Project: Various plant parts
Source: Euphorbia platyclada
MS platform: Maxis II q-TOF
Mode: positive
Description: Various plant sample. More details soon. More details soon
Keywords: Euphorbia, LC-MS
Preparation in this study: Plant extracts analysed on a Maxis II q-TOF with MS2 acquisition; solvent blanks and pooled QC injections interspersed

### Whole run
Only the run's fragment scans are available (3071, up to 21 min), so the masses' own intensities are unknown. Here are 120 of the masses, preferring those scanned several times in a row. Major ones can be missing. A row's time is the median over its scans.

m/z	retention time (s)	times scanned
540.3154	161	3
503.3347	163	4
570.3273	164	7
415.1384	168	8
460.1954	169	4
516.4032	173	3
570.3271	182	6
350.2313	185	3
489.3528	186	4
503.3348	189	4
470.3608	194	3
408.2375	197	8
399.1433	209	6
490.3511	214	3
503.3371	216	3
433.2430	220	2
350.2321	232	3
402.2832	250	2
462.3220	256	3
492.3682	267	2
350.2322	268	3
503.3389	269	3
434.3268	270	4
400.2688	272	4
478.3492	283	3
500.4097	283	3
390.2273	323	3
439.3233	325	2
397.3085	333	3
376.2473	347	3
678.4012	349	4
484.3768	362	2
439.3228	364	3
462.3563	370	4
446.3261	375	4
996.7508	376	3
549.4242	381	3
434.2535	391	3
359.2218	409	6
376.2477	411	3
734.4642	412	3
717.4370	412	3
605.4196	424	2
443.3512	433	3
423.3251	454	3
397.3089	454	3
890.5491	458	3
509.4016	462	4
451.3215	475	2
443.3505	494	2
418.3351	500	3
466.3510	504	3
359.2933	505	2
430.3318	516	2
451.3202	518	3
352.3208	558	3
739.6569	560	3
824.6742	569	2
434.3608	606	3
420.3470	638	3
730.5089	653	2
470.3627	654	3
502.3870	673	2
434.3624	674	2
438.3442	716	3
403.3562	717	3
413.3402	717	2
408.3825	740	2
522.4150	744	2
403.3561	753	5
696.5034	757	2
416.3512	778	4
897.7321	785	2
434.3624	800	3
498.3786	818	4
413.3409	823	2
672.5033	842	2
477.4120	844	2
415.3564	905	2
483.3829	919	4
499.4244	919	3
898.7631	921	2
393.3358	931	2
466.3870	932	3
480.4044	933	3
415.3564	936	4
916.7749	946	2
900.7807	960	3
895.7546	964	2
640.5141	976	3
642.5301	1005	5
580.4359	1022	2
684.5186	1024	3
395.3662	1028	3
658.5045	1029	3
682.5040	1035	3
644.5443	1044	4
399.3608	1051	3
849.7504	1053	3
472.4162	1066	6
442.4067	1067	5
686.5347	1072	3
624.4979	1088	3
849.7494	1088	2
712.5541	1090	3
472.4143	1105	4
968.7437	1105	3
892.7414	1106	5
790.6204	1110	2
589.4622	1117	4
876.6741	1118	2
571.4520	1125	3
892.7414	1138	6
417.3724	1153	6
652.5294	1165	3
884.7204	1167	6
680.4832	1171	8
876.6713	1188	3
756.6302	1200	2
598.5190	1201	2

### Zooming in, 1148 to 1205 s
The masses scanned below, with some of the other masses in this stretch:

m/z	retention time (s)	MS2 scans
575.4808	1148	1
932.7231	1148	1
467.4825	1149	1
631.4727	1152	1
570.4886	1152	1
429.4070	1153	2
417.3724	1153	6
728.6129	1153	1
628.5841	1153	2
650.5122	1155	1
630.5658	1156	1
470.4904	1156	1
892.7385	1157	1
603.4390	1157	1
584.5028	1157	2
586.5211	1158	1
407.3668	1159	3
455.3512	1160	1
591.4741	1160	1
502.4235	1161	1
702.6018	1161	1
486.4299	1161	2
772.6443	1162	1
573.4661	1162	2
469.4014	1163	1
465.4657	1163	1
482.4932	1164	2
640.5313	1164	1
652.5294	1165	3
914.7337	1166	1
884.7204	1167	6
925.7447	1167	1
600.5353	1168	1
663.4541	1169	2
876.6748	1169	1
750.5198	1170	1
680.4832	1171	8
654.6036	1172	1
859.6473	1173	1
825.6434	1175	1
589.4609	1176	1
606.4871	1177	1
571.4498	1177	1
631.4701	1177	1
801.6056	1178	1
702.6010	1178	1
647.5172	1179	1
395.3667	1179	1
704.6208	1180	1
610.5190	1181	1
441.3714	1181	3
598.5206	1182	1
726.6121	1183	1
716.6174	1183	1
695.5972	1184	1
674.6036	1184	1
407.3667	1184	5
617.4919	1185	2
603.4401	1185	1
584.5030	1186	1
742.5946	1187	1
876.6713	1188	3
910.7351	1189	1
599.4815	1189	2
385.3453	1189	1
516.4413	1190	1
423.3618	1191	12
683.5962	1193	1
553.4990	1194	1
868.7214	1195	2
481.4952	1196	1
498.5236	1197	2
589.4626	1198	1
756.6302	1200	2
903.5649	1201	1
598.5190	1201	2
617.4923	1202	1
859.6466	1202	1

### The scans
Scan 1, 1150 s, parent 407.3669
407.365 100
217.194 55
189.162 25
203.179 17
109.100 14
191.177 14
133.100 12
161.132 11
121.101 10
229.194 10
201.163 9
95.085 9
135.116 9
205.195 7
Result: Peaks explained: 229.194 C17H25+, 201.163 C15H21+, 135.116 C10H15+, 109.100 C8H13+, 95.085 C7H11+. Ion formula C30H47+; adduct and structure open.
Possible structures for C30H50O2 [M+H-2H2O]+ (probability): Betulin, C=C(C)C1CCC2(CO)CCC3(C)C(CCC4C5(C)CCC(O)C(C)(C)C5CCC43C)C12 (13%); something else (87%)

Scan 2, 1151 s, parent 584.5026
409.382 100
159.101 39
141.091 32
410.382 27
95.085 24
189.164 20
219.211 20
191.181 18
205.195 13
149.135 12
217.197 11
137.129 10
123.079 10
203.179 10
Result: Best ion formula, uncertain: C38H66NO3+.

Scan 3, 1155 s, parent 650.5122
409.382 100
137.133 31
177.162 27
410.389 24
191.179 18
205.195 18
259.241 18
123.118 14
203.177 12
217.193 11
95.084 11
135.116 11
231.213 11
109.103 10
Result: Best ion formula, uncertain: C40H69NNaO4+. This ion alone may not settle the call.

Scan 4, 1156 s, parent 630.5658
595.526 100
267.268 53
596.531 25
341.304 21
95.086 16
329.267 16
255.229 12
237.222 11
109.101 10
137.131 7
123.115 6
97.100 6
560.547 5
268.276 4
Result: Losses from the precursor: H2O + NH3 to 595.526. Best ion formula, uncertain: C37H76NO6+.

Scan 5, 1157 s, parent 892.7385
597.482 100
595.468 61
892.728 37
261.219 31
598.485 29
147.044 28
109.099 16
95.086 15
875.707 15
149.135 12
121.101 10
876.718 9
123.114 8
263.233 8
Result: Ion formula C57H98NO6+; adduct and structure open. Class: Glycerolipids.

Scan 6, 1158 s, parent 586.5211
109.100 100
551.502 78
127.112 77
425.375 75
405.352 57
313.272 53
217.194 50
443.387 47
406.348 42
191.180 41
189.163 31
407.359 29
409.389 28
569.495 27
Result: Losses from the precursor: NH3 to 569.495. Ranked ion formulas (unconfirmed): C38H68NO3+ 0.79. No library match.

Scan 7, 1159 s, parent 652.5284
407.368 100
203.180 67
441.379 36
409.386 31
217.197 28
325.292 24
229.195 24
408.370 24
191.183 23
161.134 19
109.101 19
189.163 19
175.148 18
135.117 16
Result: Fragment formulas: 409.386 C30H49+, 407.368 C30H47+, 325.292 C24H37+. Best ion formula, uncertain: C42H70NO4+.

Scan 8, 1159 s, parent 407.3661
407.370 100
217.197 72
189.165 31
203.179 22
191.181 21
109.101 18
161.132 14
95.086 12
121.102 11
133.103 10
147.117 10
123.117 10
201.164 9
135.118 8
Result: Assigned product ions: 109.101 C8H13+, 95.086 C7H11+. C30H47+; most likely C30H50O2 as [M+H-2H2O]+. No structure assigned.

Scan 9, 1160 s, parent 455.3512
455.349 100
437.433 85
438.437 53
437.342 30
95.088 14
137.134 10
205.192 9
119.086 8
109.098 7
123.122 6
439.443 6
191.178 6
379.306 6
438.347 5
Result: Losses from the precursor: H2O to 437.342. Best ion formula, uncertain: C30H47O3+.

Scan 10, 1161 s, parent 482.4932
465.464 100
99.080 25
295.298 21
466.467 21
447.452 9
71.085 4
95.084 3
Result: Peaks explained: 465.464 C31H61O2+, 295.298 C20H39O+, 99.080 C6H11O+. C31H64NO2+; most likely C31H60O2 as [M+NH4]+. No structure assigned.
Possible structures for C31H60O2 [M+NH4]+ (probability): 12,14-Hentriacontanedione, CCCCCCCCCCCCCCCCCC(=O)CC(=O)CCCCCCCCCCC (8%); hentriacontane-2,20-dione, CCCCCCCCCCCC(=O)CCCCCCCCCCCCCCCCCC(C)=O (5%); hentriacontane-2,18-dione, CCCCCCCCCCCCCC(=O)CCCCCCCCCCCCCCCC(C)=O (3%); something else (84%)

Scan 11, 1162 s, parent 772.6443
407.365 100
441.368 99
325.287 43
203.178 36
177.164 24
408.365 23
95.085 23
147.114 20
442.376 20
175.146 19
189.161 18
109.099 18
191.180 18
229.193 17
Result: Best ion formula, uncertain: C48H86NO6+. This scan alone may not settle the call.

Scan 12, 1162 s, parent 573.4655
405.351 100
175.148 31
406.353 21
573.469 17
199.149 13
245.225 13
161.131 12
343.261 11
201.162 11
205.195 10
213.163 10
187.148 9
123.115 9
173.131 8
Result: Ranked ion formulas (unconfirmed): C40H61O2+ 0.51. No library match.

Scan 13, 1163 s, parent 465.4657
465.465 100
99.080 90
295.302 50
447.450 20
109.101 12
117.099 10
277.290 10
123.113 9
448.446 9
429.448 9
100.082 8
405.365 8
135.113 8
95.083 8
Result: Comes out with scan 10, and the two masses fit one molecule, C31H60O2, as [M+NH4]+ there and [M+H]+ here. So this ion is probably C31H61O2+.

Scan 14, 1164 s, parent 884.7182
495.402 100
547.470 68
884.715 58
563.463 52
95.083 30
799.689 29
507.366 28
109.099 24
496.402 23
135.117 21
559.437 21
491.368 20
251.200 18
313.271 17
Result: By mass alone: 135.117 C10H15+. No confident formula. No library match.

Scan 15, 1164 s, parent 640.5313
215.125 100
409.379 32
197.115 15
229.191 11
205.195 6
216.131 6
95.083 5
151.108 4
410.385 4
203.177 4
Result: C41H70NO4+; most likely C41H66O4 as [M+NH4]+. No structure assigned. Class: Prenol lipids.

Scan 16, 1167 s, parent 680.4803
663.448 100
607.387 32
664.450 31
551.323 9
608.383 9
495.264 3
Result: Losses from the precursor: NH3 to 663.448. [M+NH4]+ of C42H63O4P, probably Tris(2,4-di-tert-butylphenyl)phosphate, CC(C)(C)c1ccc(OP(=O)(Oc2ccc(C(C)(C)C)cc2C(C)(C)C)Oc2ccc(C(C)(C)C)cc2C(C)(C)C)c(C(C)(C)C)c1. This scan alone may not settle the call.
Possible structures for C42H63O4P [M+NH4]+ (probability): Tris(2,4-di-tert-butylphenyl)phosphate, CC(C)(C)c1ccc(OP(=O)(Oc2ccc(C(C)(C)C)cc2C(C)(C)C)Oc2ccc(C(C)(C)C)cc2C(C)(C)C)c(C(C)(C)C)c1 (70%); something else (30%)

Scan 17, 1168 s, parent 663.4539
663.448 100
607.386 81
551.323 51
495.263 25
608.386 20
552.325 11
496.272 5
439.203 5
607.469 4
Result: Comes out with scan 16, and the two masses fit one molecule, C42H63O4P, as [M+NH4]+ there and [M+H]+ here. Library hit: Tris(2,4-di-tert-butylphenyl)phosphate; C42H63O4P; [M+H]+; C(C)(C)(C)c1cc(C(C)(C)C)ccc1OP(=O)(Oc1ccc(C(C)(C)C)cc1C(C)(C)C)Oc1ccc(C(C)(C)C)cc1C(C)(C)C.

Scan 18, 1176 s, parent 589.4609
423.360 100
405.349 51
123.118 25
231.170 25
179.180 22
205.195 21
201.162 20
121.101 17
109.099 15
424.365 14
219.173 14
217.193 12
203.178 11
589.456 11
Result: By mass alone: 123.118 C9H15+. No confident formula. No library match.

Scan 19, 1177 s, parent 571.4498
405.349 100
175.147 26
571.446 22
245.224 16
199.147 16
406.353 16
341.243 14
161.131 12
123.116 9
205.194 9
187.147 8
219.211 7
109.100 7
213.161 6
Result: Ranked ion formulas (unconfirmed): C35H59N2O4+ 0.08. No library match.

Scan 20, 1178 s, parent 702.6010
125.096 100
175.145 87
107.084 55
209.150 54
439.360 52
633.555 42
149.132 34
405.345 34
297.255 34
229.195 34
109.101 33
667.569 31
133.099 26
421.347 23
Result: Assigned ions: 297.255 C22H33+, 229.195 C17H25+, 125.096 C8H13O+, 107.084 C8H11+. Best ion formula, uncertain: C44H80NO5+.

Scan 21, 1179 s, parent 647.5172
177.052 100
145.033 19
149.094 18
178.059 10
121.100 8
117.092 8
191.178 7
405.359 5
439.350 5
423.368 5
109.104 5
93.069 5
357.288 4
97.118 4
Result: Best ion formula, uncertain: C42H67N2O3+. This ion alone may not settle the call.

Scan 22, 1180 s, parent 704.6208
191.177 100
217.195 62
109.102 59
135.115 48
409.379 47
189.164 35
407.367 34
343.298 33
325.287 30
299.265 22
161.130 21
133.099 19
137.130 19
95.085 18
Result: C44H82NO5+; most likely C44H78O5 as [M+NH4]+. No structure assigned.

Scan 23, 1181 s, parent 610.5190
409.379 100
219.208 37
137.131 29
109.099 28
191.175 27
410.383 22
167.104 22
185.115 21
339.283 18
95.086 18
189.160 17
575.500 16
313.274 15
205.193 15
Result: Fragments: 409.379 C30H49+, 219.208 C16H27+, 167.104 C10H15O2+, 109.099 C8H13+. C40H68NO3+; most likely C40H64O3 as [M+NH4]+. No structure assigned. Class: Prenol lipids.

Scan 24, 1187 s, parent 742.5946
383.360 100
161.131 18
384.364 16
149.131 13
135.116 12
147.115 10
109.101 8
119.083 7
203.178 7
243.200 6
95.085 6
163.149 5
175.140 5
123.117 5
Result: Assigned ions: 147.115 C11H15+, 135.116 C10H15+, 109.101 C8H13+. Best ion formula, uncertain: C46H80NO6+. Some main peaks are unassigned, so the spectrum may be mixed.

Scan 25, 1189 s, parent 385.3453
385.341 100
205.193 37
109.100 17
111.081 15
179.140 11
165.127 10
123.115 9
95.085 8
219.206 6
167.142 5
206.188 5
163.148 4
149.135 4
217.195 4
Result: Best ion formula, uncertain: C27H45O+.

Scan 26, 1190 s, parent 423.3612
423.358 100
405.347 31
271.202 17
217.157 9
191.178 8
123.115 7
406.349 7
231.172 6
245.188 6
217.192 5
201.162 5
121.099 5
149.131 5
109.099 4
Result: Ion formula C30H47O+; adduct and structure open.

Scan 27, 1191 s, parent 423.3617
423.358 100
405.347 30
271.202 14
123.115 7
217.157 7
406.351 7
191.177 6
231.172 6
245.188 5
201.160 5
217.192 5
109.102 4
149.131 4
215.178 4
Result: Ion formula C30H47O+; adduct and structure open.

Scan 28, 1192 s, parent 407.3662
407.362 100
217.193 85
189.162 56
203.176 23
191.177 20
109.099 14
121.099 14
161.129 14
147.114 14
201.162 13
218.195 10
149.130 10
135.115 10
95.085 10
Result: Assigned product ions: 201.162 C15H21+, 135.115 C10H15+, 109.099 C8H13+. C30H47+; most likely C30H50O2 as [M+H-2H2O]+. No structure assigned.

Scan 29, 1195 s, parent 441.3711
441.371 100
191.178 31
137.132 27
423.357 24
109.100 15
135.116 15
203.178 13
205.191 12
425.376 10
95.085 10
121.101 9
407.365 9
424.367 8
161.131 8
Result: Ion formula C30H49O2+; adduct and structure open. Class: Prenol lipids.

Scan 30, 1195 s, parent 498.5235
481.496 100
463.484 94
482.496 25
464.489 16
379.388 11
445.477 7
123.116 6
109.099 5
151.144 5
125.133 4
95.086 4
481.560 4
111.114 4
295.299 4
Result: Ion formula C32H68NO2+; adduct and structure open. Class: Fatty Acyls.

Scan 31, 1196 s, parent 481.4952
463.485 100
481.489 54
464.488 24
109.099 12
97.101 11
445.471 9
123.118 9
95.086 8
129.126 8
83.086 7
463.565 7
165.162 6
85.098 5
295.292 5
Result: Losses from the precursor: H2O to 463.485. Ranked ion formulas (unconfirmed): C32H65O2+ 0.93. The first would be C32H64O2 as [M+H]+. Assuming C32H65O2+: assigned product ions: 463.485 C32H63O+, 109.099 C8H13+, 97.101 C7H13+. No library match.

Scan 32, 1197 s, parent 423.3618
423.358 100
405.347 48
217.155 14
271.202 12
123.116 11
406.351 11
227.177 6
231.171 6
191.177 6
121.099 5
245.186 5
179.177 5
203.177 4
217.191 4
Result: Peaks explained: 405.347 C30H45+, 123.116 C9H15+. Ion formula C30H47O+; adduct and structure open.

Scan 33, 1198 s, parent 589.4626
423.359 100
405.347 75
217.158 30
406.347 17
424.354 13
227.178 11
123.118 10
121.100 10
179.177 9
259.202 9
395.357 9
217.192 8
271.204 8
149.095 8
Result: Ion formula C40H61O3+; adduct and structure open. This ion alone may not settle the call.

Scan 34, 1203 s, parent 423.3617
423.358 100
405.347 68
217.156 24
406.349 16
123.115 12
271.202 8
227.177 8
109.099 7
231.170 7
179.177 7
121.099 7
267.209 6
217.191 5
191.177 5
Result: Assigned product ions: 405.347 C30H45+, 271.202 C19H27O+, 217.156 C15H21O+, 123.115 C9H15+. Ion formula C30H47O+; adduct and structure open.

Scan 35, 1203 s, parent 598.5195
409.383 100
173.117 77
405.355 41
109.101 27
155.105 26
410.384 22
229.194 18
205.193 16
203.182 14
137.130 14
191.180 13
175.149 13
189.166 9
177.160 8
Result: Peaks explained: 409.383 C30H49+, 173.117 C9H17O3+. Ion formula C39H68NO3+; adduct and structure open.

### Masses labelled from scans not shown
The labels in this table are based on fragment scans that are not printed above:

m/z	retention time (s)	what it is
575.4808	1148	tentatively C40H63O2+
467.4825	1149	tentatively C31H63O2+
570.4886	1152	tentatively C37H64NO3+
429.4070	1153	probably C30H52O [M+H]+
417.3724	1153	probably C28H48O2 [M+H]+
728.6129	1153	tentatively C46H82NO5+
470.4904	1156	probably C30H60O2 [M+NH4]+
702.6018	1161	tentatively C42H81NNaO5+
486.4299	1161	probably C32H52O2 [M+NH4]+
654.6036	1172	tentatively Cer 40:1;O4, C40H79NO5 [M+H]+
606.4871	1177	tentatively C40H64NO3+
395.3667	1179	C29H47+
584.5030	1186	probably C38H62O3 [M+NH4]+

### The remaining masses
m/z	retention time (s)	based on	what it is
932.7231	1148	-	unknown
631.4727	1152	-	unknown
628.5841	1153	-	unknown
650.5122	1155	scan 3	tentatively C40H69NNaO4+
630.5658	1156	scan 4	tentatively C37H76NO6+
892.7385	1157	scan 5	C57H98NO6+
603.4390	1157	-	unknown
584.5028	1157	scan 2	tentatively C38H66NO3+
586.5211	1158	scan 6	unknown
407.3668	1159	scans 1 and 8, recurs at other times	probably C30H50O2 [M+H-2H2O]+ (perhaps background, or a peak's tail)
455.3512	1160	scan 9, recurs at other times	tentatively C30H47O3+ (perhaps background, or a peak's tail)
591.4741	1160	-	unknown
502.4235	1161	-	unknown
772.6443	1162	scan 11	tentatively C48H86NO6+
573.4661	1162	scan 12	unknown
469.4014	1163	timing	probably [M+H]+ of the molecule that gives 486.4299 (C32H52O2)
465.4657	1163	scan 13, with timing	probably [M+H]+ of the molecule that gives 482.4932 (C31H60O2)
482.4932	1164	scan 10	probably C31H60O2 [M+NH4]+
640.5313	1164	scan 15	probably C41H66O4 [M+NH4]+
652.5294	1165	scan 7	tentatively C42H70NO4+
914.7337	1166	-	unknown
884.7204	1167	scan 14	unknown
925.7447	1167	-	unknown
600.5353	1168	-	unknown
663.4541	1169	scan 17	putatively Tris(2,4-di-tert-butylphenyl)phosphate, C42H63O4P [M+H]+, usually a lab contaminant
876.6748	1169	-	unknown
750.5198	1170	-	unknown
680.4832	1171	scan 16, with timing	probably [M+NH4]+ of the molecule that gives 663.4541 (putatively Tris(2,4-di-tert-butylphenyl)phosphate), usually a lab contaminant
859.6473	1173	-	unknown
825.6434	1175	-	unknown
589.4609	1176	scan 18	unknown
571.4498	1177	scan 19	unknown
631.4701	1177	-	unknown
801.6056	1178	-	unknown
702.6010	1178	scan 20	tentatively C44H80NO5+
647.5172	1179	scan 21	tentatively C42H67N2O3+
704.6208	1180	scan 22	probably C44H78O5 [M+NH4]+
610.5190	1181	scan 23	probably C40H64O3 [M+NH4]+
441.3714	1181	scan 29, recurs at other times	C30H49O2+ (perhaps background, or a peak's tail)
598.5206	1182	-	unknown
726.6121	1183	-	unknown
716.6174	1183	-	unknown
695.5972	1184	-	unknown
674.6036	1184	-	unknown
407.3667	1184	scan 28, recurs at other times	probably C30H50O2 [M+H-2H2O]+ (perhaps background, or a peak's tail)
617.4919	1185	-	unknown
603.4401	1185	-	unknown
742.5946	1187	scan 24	tentatively C46H80NO6+ (the spectrum may be mixed)
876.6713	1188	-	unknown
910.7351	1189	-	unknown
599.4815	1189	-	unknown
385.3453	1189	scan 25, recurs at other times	tentatively C27H45O+ (perhaps background, or a peak's tail)
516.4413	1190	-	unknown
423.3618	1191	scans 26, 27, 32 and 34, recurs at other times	C30H47O+ (perhaps background, or a peak's tail)
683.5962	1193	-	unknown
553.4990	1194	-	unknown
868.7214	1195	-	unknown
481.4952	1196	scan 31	unknown
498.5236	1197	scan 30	C32H68NO2+
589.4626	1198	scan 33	probably C40H61O3+
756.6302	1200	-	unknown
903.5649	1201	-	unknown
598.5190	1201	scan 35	C39H68NO3+
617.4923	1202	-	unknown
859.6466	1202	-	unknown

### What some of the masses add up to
- At 1161 s, 2 masses probably come from one molecule, C32H52O2: 486.4299 [M+NH4]+ and 469.4014 [M+H]+.
- At 1164 s, 2 masses probably come from one molecule, C31H60O2: 482.4932 [M+NH4]+ and 465.4657 [M+H]+.
- At 1169 s, 2 masses probably come from one molecule, putatively Tris(2,4-di-tert-butylphenyl)phosphate (C42H63O4P), usually a lab contaminant: 663.4541 [M+H]+ and 680.4832 [M+NH4]+.